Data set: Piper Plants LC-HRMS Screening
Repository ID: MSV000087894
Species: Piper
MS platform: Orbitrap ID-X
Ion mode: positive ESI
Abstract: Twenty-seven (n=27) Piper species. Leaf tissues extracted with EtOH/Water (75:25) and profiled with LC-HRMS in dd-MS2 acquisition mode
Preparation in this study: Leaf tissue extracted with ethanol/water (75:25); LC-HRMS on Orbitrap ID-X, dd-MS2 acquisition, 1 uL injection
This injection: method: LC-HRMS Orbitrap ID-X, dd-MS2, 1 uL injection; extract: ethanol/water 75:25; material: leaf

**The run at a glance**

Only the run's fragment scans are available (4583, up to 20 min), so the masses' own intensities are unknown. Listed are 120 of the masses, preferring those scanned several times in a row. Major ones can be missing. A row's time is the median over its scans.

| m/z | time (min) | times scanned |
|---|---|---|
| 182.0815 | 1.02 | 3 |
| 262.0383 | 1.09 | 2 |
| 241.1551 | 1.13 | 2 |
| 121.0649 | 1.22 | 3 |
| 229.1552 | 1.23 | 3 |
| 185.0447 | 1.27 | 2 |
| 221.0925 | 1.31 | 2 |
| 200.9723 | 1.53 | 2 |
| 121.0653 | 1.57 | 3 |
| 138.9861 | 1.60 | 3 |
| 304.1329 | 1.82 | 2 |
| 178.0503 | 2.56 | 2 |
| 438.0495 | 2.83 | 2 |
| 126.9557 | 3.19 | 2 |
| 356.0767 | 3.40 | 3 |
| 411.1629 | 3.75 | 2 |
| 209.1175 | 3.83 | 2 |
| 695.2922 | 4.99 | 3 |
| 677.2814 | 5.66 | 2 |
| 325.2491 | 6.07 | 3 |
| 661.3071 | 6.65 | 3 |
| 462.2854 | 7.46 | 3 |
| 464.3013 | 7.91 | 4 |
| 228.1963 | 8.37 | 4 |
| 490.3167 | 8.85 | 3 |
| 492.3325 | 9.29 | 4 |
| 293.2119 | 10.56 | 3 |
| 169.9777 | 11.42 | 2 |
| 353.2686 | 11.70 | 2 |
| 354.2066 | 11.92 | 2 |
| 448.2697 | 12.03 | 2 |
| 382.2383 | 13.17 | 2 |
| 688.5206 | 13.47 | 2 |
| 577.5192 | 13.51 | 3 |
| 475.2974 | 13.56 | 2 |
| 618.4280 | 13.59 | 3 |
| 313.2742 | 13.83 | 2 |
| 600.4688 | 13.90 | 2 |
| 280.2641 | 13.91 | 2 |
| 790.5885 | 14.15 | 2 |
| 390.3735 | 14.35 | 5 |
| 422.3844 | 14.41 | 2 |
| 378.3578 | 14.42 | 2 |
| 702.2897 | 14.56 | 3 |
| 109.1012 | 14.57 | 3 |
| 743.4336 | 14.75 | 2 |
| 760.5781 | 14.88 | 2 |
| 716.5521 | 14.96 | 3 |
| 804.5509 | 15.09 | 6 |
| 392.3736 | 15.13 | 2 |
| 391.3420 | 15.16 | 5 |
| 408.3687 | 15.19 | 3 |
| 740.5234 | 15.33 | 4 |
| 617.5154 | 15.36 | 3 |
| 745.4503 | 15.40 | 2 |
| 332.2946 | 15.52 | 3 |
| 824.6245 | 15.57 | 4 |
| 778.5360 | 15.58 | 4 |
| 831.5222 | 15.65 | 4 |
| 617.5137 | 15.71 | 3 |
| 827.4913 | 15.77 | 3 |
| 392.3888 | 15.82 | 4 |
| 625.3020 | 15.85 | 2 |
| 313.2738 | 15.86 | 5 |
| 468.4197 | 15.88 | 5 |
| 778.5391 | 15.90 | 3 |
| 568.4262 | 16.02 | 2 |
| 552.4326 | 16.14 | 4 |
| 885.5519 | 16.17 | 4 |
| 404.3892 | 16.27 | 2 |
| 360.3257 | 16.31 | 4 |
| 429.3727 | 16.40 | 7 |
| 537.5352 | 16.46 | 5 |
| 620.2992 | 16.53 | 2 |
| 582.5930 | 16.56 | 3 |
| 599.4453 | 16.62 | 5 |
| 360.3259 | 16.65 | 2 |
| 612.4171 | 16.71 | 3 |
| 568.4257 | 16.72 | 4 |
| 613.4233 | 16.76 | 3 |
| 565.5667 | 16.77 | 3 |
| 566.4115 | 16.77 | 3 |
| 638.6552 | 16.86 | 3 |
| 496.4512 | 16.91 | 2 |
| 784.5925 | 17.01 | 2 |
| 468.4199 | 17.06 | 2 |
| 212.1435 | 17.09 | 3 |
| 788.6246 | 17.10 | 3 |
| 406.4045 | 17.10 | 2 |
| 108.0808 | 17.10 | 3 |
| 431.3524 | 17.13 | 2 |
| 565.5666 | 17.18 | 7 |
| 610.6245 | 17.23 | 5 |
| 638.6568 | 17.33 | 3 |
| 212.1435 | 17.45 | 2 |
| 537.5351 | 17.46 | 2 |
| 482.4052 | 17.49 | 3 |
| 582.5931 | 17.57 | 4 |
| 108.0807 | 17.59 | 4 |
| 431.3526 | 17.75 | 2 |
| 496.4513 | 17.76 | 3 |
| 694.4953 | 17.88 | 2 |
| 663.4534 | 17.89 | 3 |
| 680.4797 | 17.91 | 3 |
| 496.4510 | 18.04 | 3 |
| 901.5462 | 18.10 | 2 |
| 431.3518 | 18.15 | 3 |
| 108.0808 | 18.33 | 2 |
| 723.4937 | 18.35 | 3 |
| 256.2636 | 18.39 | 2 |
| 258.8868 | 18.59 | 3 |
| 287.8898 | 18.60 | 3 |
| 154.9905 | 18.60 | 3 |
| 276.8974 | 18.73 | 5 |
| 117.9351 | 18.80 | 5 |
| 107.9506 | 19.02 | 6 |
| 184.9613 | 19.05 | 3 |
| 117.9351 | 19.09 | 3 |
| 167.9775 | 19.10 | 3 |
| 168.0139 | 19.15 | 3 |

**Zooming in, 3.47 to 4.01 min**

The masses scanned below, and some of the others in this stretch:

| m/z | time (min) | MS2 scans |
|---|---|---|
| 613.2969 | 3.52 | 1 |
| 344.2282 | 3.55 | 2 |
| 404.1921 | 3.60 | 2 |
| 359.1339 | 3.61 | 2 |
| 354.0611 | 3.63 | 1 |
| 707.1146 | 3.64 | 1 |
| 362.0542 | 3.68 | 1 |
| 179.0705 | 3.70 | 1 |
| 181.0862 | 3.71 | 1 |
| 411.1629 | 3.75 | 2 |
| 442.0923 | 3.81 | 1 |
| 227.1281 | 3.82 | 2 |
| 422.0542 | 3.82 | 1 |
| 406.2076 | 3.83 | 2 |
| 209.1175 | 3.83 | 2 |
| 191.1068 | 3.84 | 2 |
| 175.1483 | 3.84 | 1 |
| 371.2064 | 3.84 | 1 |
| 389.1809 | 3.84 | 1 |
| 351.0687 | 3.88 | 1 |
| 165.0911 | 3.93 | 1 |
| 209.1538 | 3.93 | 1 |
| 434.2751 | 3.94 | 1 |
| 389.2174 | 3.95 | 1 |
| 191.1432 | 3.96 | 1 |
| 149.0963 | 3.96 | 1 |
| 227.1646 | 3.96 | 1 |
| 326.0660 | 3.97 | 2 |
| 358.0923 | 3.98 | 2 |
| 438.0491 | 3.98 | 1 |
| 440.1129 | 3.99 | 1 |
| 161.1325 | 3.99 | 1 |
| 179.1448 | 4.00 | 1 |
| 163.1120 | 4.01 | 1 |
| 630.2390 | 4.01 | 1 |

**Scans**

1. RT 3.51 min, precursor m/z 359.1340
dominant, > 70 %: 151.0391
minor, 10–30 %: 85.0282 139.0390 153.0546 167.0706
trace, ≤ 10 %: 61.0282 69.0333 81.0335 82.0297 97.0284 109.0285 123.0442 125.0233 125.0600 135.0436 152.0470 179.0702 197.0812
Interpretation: C16H23O9+; most likely C16H22O9 as [M+H]+. No structure assigned.
Peak formulas, by exact mass:
69.0333: C4H5O+
85.0282: C4H5O2+
97.0284: C5H5O2+
135.0436: C8H7O2+
139.0390: C7H7O3+
151.0391: C8H7O3+
153.0546: C8H9O3+
167.0706: C9H11O3+
179.0702: C10H11O3+
197.0812: C10H13O4+
Possible structures for C16H22O9 [M+H]+ (probability):
sweroside, C=CC1C(OC2OC(CO)C(O)C(O)C2O)OC=C2C(=O)OCCC21: 0.38
none of these: 0.62

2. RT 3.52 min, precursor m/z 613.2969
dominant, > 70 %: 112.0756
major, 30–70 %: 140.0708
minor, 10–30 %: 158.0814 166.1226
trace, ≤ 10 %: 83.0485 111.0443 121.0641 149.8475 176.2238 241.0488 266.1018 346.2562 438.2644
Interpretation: Small ions: 166.1226 C10H16NO+, 158.0814 C7H12NO3+, 140.0708 C7H10NO2+, 112.0756 C6H10NO+, 111.0443 C6H7O2+. Formula candidates: C29H45N2O12+ 0.17. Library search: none.

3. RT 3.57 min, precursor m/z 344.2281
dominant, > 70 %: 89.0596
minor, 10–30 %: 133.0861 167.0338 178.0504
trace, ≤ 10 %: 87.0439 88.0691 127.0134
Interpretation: Best structure, with high confidence: heptaethylene glycol, OCCOCCOCCOCCOCCOCCOCCO (C14H30O8, [M+NH4]+). Class: Organooxygen compounds.
Peak formulas, by exact mass:
87.0439: C4H7O2+
89.0596: C4H9O2+ (*CCOCCO)
133.0861: C6H13O3+ (*CCOCCOCCO)
Possible structures for C14H30O8 [M+NH4]+ (probability):
heptaethylene glycol, OCCOCCOCCOCCOCCOCCOCCO: 0.96
none of these: 0.04

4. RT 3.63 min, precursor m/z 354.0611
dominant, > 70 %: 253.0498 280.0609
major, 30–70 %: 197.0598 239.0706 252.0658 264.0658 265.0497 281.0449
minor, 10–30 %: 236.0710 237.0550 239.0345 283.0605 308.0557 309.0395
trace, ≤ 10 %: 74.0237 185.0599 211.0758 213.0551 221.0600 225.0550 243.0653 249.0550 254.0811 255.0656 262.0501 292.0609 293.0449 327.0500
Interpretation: The ion is C18H12NO7+.
Peak formulas, by exact mass:
185.0599: C12H9O2+
197.0598: C13H9O2+
225.0550: C14H9O3+
236.0710: C15H10NO2+
237.0550: C15H9O3+
239.0706: C15H11O3+
249.0550: C16H9O3+
252.0658: C15H10NO3+
253.0498: C15H9O4+
264.0658: C16H10NO3+
265.0497: C16H9O4+
280.0609: C16H10NO4+
281.0449: C16H9O5+
283.0605: C16H11O5+
292.0609: C17H10NO4+
293.0449: C17H9O5+
308.0557: C17H10NO5+
309.0395: C17H9O6+
327.0500: C17H11O7+

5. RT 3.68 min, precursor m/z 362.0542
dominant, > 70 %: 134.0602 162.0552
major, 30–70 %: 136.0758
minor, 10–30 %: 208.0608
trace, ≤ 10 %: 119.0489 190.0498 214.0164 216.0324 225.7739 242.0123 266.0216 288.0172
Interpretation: Best ion formula, uncertain: C16H13ClN3O5+.
Peak formulas, by exact mass:
119.0489: C8H7O+
134.0602: C8H8NO+
136.0758: C8H10NO+
162.0552: C9H8NO2+
190.0498: C10H8NO3+
208.0608: C10H10NO4+
214.0164: C11H5ClN3+
216.0324: C11H7ClN3+
266.0216: C12H9ClNO4+
288.0172: C13H7ClN3O3+

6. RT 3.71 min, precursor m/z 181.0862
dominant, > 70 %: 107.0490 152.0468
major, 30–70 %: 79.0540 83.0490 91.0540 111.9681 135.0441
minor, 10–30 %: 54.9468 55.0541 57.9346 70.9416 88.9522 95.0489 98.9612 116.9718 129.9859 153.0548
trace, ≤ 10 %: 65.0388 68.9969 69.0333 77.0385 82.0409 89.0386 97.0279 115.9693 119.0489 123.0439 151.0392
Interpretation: C10H13O3+; most likely C10H12O3 as [M+H]+. No structure assigned.
Peak formulas, by exact mass:
55.0541: C4H7+
65.0388: C5H5+
68.9969: C3HO2+
69.0333: C4H5O+
77.0385: C6H5+
79.0540: C6H7+
83.0490: C5H7O+
89.0386: C7H5+
91.0540: C7H7+
95.0489: C6H7O+
97.0279: C5H5O2+
107.0490: C7H7O+
119.0489: C8H7O+
123.0439: C7H7O2+
135.0441: C8H7O2+
151.0392: C8H7O3+
152.0468: C8H8O3+•
153.0548: C8H9O3+

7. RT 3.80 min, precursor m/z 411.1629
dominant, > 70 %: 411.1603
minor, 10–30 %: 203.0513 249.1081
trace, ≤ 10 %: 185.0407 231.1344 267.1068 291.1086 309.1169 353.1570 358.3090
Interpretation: Best ion formula, uncertain: C18H28NaO9+. A better scan would help confirm this.

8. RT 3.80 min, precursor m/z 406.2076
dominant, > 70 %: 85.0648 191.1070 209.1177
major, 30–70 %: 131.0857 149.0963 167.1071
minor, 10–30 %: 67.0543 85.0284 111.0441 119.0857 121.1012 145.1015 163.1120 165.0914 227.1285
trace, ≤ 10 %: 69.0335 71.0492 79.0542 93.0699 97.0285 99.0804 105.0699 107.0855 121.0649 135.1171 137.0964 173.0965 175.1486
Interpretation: Formula C18H28O9, ion [M+NH4]+. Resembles 12:4+3O fatty acyl hexoside (O=C(O)CC1CCC(=O)C1CC=CCCOC1OC(CO)C(O)C(O)C1O) but not peak for peak; possibly an isomer. Belongs to Fatty Acyls.
Peak formulas, by exact mass:
67.0543: C5H7+
69.0335: C4H5O+
71.0492: C4H7O+
79.0542: C6H7+
85.0284: C4H5O2+
85.0648: C5H9O+
93.0699: C7H9+
99.0804: C6H11O+
105.0699: C8H9+
107.0855: C8H11+
111.0441: C6H7O2+
119.0857: C9H11+
121.0649: C8H9O+
121.1012: C9H13+
131.0857: C10H11+
137.0964: C9H13O+
145.1015: C11H13+
149.0963: C10H13O+
163.1120: C11H15O+
165.0914: C10H13O2+
167.1071: C10H15O2+
173.0965: C12H13O+
191.1070: C12H15O2+
209.1177: C12H17O3+
227.1285: C12H19O4+

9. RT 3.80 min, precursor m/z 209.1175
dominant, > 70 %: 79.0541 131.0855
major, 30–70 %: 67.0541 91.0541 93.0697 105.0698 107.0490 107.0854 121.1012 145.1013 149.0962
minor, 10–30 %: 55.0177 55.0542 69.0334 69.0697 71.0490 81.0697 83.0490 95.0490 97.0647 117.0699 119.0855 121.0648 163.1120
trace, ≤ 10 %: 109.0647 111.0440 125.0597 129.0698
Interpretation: The ion is C12H17O3+.
Peak formulas, by exact mass:
55.0177: C3H3O+
55.0542: C4H7+
67.0541: C5H7+
69.0334: C4H5O+
69.0697: C5H9+
71.0490: C4H7O+
79.0541: C6H7+
81.0697: C6H9+
83.0490: C5H7O+
91.0541: C7H7+
93.0697: C7H9+
95.0490: C6H7O+
97.0647: C6H9O+
105.0698: C8H9+
107.0490: C7H7O+
107.0854: C8H11+
109.0647: C7H9O+
111.0440: C6H7O2+
117.0699: C9H9+
119.0855: C9H11+
121.0648: C8H9O+
121.1012: C9H13+
125.0597: C7H9O2+
129.0698: C10H9+
131.0855: C10H11+
145.1013: C11H13+
149.0962: C10H13O+
163.1120: C11H15O+

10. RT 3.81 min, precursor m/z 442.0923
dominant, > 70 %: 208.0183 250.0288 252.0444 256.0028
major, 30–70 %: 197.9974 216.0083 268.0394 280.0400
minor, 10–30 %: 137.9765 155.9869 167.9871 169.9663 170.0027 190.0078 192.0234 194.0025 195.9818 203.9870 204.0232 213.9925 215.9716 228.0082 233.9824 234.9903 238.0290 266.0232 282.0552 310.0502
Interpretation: Losses from the precursor: C5H8O4 to 310.0502, C6H10O5 to 280.0400. Formula candidates: C17H20N3O9S+ 0.75. Top candidate: [M+H]+ of C17H19N3O9S. If C17H20N3O9S+: assigned ions: 266.0232 C10H8N3O4S+, 256.0028 C8H6N3O5S+, 252.0444 C10H10N3O3S+, 250.0288 C10H8N3O3S+, 234.9903 C7H7O7S+, 204.0232 C9H6N3OS+, 197.9974 C6H4N3O3S+, 194.0025 C7H4N3O2S+, 155.9869 C4H2N3O2S+. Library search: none.

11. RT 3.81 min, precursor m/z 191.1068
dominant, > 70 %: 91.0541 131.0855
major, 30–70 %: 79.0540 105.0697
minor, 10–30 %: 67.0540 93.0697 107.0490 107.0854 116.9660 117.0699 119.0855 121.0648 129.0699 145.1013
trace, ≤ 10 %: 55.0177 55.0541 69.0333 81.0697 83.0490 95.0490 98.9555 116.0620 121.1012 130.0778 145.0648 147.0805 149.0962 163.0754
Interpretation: The ion is C12H15O2+. May be an in-source fragment.
Peak formulas, by exact mass:
55.0177: C3H3O+
55.0541: C4H7+
67.0540: C5H7+
69.0333: C4H5O+
79.0540: C6H7+
81.0697: C6H9+
83.0490: C5H7O+
91.0541: C7H7+
93.0697: C7H9+
95.0490: C6H7O+
105.0697: C8H9+
107.0490: C7H7O+
107.0854: C8H11+
117.0699: C9H9+
119.0855: C9H11+
121.0648: C8H9O+
121.1012: C9H13+
129.0699: C10H9+
131.0855: C10H11+
145.0648: C10H9O+
145.1013: C11H13+
147.0805: C10H11O+
149.0962: C10H13O+
163.0754: C10H11O2+

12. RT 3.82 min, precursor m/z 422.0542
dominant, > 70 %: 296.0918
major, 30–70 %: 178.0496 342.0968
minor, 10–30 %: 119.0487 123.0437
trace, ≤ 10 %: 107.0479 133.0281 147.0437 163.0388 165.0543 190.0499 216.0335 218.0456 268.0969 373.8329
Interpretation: C18H16NO9S+; most likely C18H15NO9S as [M+H]+. No structure assigned. Class: Carboxylic acids and derivatives.
Peak formulas, by exact mass:
119.0487: C8H7O+
123.0437: C7H7O2+
133.0281: C8H5O2+
147.0437: C9H7O2+
163.0388: C9H7O3+
165.0543: C9H9O3+
178.0496: C9H8NO3+
268.0969: C16H14NO3+
296.0918: C17H14NO4+
342.0968: C18H16NO6+

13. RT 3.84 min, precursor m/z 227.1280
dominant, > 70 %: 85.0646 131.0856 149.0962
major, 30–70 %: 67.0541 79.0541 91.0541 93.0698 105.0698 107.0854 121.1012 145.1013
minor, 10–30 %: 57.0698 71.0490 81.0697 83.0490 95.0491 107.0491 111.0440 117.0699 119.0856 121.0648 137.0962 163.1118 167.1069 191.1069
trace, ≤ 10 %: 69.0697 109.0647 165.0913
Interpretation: [M+H]+ of C12H18O4, probably 12-hydroxyjasmonic acid, O=C(O)CC1CCC(=O)C1CC=CCCO. Class: Fatty Acyls.
Peak formulas, by exact mass:
57.0698: C4H9+
67.0541: C5H7+
69.0697: C5H9+
71.0490: C4H7O+ (*C=CCCO)
79.0541: C6H7+
81.0697: C6H9+
83.0490: C5H7O+
85.0646: C5H9O+ (*CC=CCCO)
91.0541: C7H7+
93.0698: C7H9+
95.0491: C6H7O+
105.0698: C8H9+
107.0491: C7H7O+
107.0854: C8H11+
109.0647: C7H9O+
111.0440: C6H7O2+
117.0699: C9H9+
119.0856: C9H11+
121.0648: C8H9O+
121.1012: C9H13+
131.0856: C10H11+
137.0962: C9H13O+
145.1013: C11H13+
149.0962: C10H13O+
163.1118: C11H15O+
165.0913: C10H13O2+
167.1069: C10H15O2+ (*C1CCC(=O)C1CC=CCCO)
191.1069: C12H15O2+
Possible structures for C12H18O4 [M+H]+ (probability):
12-hydroxyjasmonic acid, O=C(O)CC1CCC(=O)C1CC=CCCO: 0.86
5-[2-(5-acetyloxolan-2-yl)ethyl]oxolan-2-one, CC(=O)C1CCC(CCC2CCC(=O)O2)O1: 0.03
none of these: 0.11

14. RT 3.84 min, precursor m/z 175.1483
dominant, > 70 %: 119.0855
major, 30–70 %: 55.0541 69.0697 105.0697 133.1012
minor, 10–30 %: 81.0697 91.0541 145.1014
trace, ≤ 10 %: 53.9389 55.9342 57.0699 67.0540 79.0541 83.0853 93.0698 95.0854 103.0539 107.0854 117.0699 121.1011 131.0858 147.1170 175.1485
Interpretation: The ion is C13H19+.
Peak formulas, by exact mass:
55.0541: C4H7+
67.0540: C5H7+
69.0697: C5H9+
79.0541: C6H7+
81.0697: C6H9+
83.0853: C6H11+
91.0541: C7H7+
93.0698: C7H9+
95.0854: C7H11+
105.0697: C8H9+
107.0854: C8H11+
117.0699: C9H9+
119.0855: C9H11+
131.0858: C10H11+
133.1012: C10H13+
145.1014: C11H13+
147.1170: C11H15+
175.1485: precursor
Possible structures for C13H20O [M+H-H2O]+ (probability):
2,5,5-trimethyl-1,3,6,7-tetrahydronaphthalen-2-ol, CC1(O)CC=C2C(=CCCC2(C)C)C1: 0.12
CC1=CC2=CC(O)CC(C)(C)C2CC1 (in silico): 0.03
none of these: 0.85

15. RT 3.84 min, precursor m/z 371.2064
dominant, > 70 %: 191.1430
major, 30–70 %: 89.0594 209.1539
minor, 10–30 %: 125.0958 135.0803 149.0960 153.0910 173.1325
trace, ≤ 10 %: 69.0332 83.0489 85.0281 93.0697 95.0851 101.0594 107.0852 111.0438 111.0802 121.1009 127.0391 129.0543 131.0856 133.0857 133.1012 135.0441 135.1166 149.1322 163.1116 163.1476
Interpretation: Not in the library, but it fragments like icariside B5 (CC1=CC(=O)CC(C)(C)C1(O)CCC(C)OC1OC(CO)C(O)C(O)C1O) offset by -18.0106 = -H2O. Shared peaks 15, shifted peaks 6. That gives C19H31O7+. The formula is firmer than the structure.
Peak formulas, by exact mass:
69.0332: C4H5O+
83.0489: C5H7O+
85.0281: C4H5O2+
93.0697: C7H9+
95.0851: C7H11+
107.0852: C8H11+
111.0802: C7H11O+
121.1009: C9H13+
125.0958: C8H13O+
127.0391: C6H7O3+
131.0856: C10H11+
133.1012: C10H13+
135.0803: C9H11O+
149.0960: C10H13O+
149.1322: C11H17+
153.0910: C9H13O2+
163.1476: C12H19+
173.1325: C13H17+
191.1430: C13H19O+
209.1539: C13H21O2+

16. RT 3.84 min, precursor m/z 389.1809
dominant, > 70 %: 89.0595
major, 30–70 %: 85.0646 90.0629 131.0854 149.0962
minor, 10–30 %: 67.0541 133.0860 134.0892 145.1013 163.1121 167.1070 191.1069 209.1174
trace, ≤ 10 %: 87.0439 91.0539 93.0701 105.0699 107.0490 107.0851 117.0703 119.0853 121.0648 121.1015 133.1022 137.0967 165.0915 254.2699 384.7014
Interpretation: Elutes with scan 8, and together they fit one molecule, C18H28O9, as [M+NH4]+ there and [M+H]+ here. Likely 12:4+3O fatty acyl hexoside, O=C(O)CC1CCC(=O)C1CC=CCCOC1OC(CO)C(O)C(O)C1O or a close isomer (C18H28O9, [M+H]+).
Peak formulas, by exact mass:
67.0541: C5H7+
85.0646: C5H9O+
87.0439: C4H7O2+
89.0595: C4H9O2+
93.0701: C7H9+
105.0699: C8H9+
107.0490: C7H7O+
107.0851: C8H11+
117.0703: C9H9+
119.0853: C9H11+
121.0648: C8H9O+
121.1015: C9H13+
131.0854: C10H11+
133.0860: C6H13O3+
137.0967: C9H13O+
145.1013: C11H13+
149.0962: C10H13O+
163.1121: C11H15O+
165.0915: C10H13O2+
167.1070: C10H15O2+
191.1069: C12H15O2+
209.1174: C12H17O3+
Possible structures for C18H28O9 [M+H]+ (probability):
12:4+3O fatty acyl hexoside, O=C(O)CC1CCC(=O)C1CC=CCCOC1OC(CO)C(O)C(O)C1O: 0.37
CC=CC(CC1C(=O)CCC1CC(=O)O)OC1OC(CO)C(O)C(O)C1O: 0.13
O=C(O)CC1CCC(=O)C1CC=CCCOC1(O)C(CO)OCC(O)C1O: 0.07
O=C(O)CC1CCC(=O)C1CC=CCCOC1C(CO)OC(O)C(O)C1O: 0.06
O=C(O)CC1CCC(=O)C1CC=CCCOCC1OC(O)C(O)C(O)C1O: 0.05
none of these: 0.32

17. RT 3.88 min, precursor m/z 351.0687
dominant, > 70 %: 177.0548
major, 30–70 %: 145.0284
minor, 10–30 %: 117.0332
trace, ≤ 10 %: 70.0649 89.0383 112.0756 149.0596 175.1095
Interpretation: Small ions: 70.0649 C4H8N+. Formula candidates: C11H15N2O11+ 0.08. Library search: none.

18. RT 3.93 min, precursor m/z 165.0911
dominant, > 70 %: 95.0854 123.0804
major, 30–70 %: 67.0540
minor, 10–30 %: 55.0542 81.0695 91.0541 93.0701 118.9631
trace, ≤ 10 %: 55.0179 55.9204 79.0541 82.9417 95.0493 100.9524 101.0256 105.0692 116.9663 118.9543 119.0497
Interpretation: The ion is C10H13O2+.
Peak formulas, by exact mass:
55.0179: C3H3O+
55.0542: C4H7+
67.0540: C5H7+
79.0541: C6H7+
81.0695: C6H9+
91.0541: C7H7+
93.0701: C7H9+
95.0493: C6H7O+
95.0854: C7H11+
105.0692: C8H9+
119.0497: C8H7O+
123.0804: C8H11O+

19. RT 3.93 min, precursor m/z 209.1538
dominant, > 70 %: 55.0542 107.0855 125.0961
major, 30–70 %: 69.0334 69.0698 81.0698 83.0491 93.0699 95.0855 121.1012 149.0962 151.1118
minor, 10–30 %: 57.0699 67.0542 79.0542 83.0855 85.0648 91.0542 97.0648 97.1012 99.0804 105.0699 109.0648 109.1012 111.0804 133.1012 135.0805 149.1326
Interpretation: The ion is C13H21O2+.
Peak formulas, by exact mass:
55.0542: C4H7+
57.0699: C4H9+
67.0542: C5H7+
69.0334: C4H5O+
69.0698: C5H9+
79.0542: C6H7+
81.0698: C6H9+
83.0491: C5H7O+
83.0855: C6H11+
85.0648: C5H9O+
91.0542: C7H7+
93.0699: C7H9+
95.0855: C7H11+
97.0648: C6H9O+
97.1012: C7H13+
99.0804: C6H11O+
105.0699: C8H9+
107.0855: C8H11+
109.0648: C7H9O+
109.1012: C8H13+
111.0804: C7H11O+
121.1012: C9H13+
125.0961: C8H13O+
133.1012: C10H13+
135.0805: C9H11O+
149.0962: C10H13O+
149.1326: C11H17+
151.1118: C10H15O+

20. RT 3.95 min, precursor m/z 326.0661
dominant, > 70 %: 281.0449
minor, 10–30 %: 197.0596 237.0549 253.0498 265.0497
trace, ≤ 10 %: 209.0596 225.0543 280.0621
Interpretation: The ion is C17H12NO6+.
Peak formulas, by exact mass:
197.0596: C13H9O2+
237.0549: C15H9O3+
253.0498: C15H9O4+
265.0497: C16H9O4+
281.0449: C16H9O5+

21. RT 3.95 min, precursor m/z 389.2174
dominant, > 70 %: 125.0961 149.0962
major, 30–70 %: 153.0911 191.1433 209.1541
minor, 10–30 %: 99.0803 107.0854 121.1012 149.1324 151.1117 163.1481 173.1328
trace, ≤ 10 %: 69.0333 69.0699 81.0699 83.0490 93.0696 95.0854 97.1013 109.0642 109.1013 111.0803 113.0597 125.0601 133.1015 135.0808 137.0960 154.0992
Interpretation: C19H33O8+; most likely C19H32O8 as [M+H]+. No structure assigned. Class: Fatty Acyls.
Peak formulas, by exact mass:
69.0333: C4H5O+
69.0699: C5H9+
81.0699: C6H9+
83.0490: C5H7O+
93.0696: C7H9+
95.0854: C7H11+
97.1013: C7H13+
99.0803: C6H11O+
107.0854: C8H11+
109.0642: C7H9O+
109.1013: C8H13+
111.0803: C7H11O+
113.0597: C6H9O2+
121.1012: C9H13+
125.0601: C7H9O2+
125.0961: C8H13O+
133.1015: C10H13+
135.0808: C9H11O+
137.0960: C9H13O+
149.0962: C10H13O+
149.1324: C11H17+
151.1117: C10H15O+
153.0911: C9H13O2+
163.1481: C12H19+
173.1328: C13H17+
191.1433: C13H19O+
209.1541: C13H21O2+

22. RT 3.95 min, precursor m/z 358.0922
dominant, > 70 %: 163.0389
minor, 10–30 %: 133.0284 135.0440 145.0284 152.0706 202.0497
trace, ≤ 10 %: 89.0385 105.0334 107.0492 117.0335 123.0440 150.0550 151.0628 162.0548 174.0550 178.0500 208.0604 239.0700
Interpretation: Best ion formula, uncertain: C18H16NO7+.
Peak formulas, by exact mass:
123.0440: C7H7O2+
133.0284: C8H5O2+
135.0440: C8H7O2+
145.0284: C9H5O2+
150.0550: C8H8NO2+
152.0706: C8H10NO2+
163.0389: C9H7O3+
202.0497: C11H8NO3+
Possible structures for C18H15NO7 [M+H]+ (probability):
O=C(C=Cc1ccc(O)c(O)c1)N=C(Cc1ccc(O)c(O)c1)C(=O)O (in silico): 0.13
none of these: 0.87

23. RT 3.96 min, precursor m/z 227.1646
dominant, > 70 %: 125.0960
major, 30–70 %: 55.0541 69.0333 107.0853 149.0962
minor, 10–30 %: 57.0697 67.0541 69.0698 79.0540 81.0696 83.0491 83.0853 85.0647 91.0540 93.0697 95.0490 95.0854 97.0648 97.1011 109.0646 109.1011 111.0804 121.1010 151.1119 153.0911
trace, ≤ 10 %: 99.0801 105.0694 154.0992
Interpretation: The ion is C13H23O3+.
Peak formulas, by exact mass:
55.0541: C4H7+
57.0697: C4H9+
67.0541: C5H7+
69.0333: C4H5O+
69.0698: C5H9+
79.0540: C6H7+
81.0696: C6H9+
83.0491: C5H7O+
83.0853: C6H11+
85.0647: C5H9O+
91.0540: C7H7+
93.0697: C7H9+
95.0490: C6H7O+
95.0854: C7H11+
97.0648: C6H9O+
97.1011: C7H13+
99.0801: C6H11O+
105.0694: C8H9+
107.0853: C8H11+
109.0646: C7H9O+
109.1011: C8H13+
111.0804: C7H11O+
121.1010: C9H13+
125.0960: C8H13O+
149.0962: C10H13O+
151.1119: C10H15O+
153.0911: C9H13O2+

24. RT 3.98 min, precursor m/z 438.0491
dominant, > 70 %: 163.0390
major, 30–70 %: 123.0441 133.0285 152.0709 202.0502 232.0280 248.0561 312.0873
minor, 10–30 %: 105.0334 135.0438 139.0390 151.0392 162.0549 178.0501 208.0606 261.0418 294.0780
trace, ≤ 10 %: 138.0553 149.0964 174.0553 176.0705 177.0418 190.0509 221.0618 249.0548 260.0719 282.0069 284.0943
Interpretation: Best ion formula, uncertain: C18H17Cl2F3NO4+.
Peak formulas, by exact mass:
105.0334: C7H5O+
123.0441: C7H7O2+
135.0438: C8H7O2+
162.0549: C9H8NO2+
176.0705: C10H10NO2+
190.0509: C7H9FNO4+
208.0606: C10H10NO4+
221.0618: C9H11F2O4+
232.0280: C10H12Cl2NO+
260.0719: C11H12F2NO4+
282.0069: C13H10Cl2NO2+
312.0873: C17H16ClF3+•

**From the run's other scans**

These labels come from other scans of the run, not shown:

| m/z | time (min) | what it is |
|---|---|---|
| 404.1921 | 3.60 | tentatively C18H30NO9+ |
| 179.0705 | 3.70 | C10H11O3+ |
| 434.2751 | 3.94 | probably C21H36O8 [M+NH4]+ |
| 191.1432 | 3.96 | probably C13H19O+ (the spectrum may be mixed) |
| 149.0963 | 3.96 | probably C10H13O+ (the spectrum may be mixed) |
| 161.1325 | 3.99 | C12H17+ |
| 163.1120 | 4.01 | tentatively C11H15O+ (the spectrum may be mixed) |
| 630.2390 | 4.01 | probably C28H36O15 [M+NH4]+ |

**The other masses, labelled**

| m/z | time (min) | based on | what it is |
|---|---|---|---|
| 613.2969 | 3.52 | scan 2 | unknown |
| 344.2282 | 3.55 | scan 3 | heptaethylene glycol, C14H30O8 [M+NH4]+, usually a lab contaminant |
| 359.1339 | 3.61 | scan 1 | probably C16H22O9 [M+H]+ |
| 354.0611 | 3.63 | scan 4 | C18H12NO7+ |
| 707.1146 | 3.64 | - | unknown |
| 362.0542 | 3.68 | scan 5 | tentatively C16H13ClN3O5+ |
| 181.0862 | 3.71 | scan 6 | probably C10H12O3 [M+H]+ |
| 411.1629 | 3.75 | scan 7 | tentatively C18H28NaO9+ |
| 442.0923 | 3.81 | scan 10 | unknown |
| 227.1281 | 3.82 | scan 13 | likely 12-hydroxyjasmonic acid, C12H18O4 [M+H]+ |
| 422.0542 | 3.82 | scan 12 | probably C18H15NO9S [M+H]+ |
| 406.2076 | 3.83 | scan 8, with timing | probably [M+NH4]+ of the molecule that gives 389.1809 (likely 12:4+3O fatty acyl hexoside or an isomer) |
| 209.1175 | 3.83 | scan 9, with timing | probably [M+H-H2O]+ of the molecule that gives 227.1281 (likely 12-hydroxyjasmonic acid) |
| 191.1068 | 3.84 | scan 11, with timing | probably [M+H-2H2O]+ of the molecule that gives 227.1281 (likely 12-hydroxyjasmonic acid) |
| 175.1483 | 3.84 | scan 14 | C13H19+ |
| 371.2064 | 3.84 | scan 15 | C19H31O7+ |
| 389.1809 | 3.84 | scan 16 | likely 12:4+3O fatty acyl hexoside or an isomer, C18H28O9 [M+H]+ |
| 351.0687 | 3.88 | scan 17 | unknown |
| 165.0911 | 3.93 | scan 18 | C10H13O2+ |
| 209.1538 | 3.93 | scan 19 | C13H21O2+ |
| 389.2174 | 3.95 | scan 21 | probably C19H32O8 [M+H]+ |
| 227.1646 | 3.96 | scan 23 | C13H23O3+ |
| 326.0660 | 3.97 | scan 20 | C17H12NO6+ |
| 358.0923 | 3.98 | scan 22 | tentatively C18H16NO7+ |
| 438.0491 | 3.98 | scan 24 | tentatively C18H17Cl2F3NO4+ |
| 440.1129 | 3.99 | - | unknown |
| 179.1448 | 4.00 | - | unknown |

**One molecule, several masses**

- At 3.82 min, 3 masses probably come from one molecule, likely 12-hydroxyjasmonic acid (C12H18O4): 227.1281 [M+H]+, 209.1175 [M+H-H2O]+ and 191.1068 [M+H-2H2O]+.
- At 3.84 min, 2 masses probably come from one molecule, likely 12:4+3O fatty acyl hexoside or an isomer (C18H28O9): 389.1809 [M+H]+ and 406.2076 [M+NH4]+.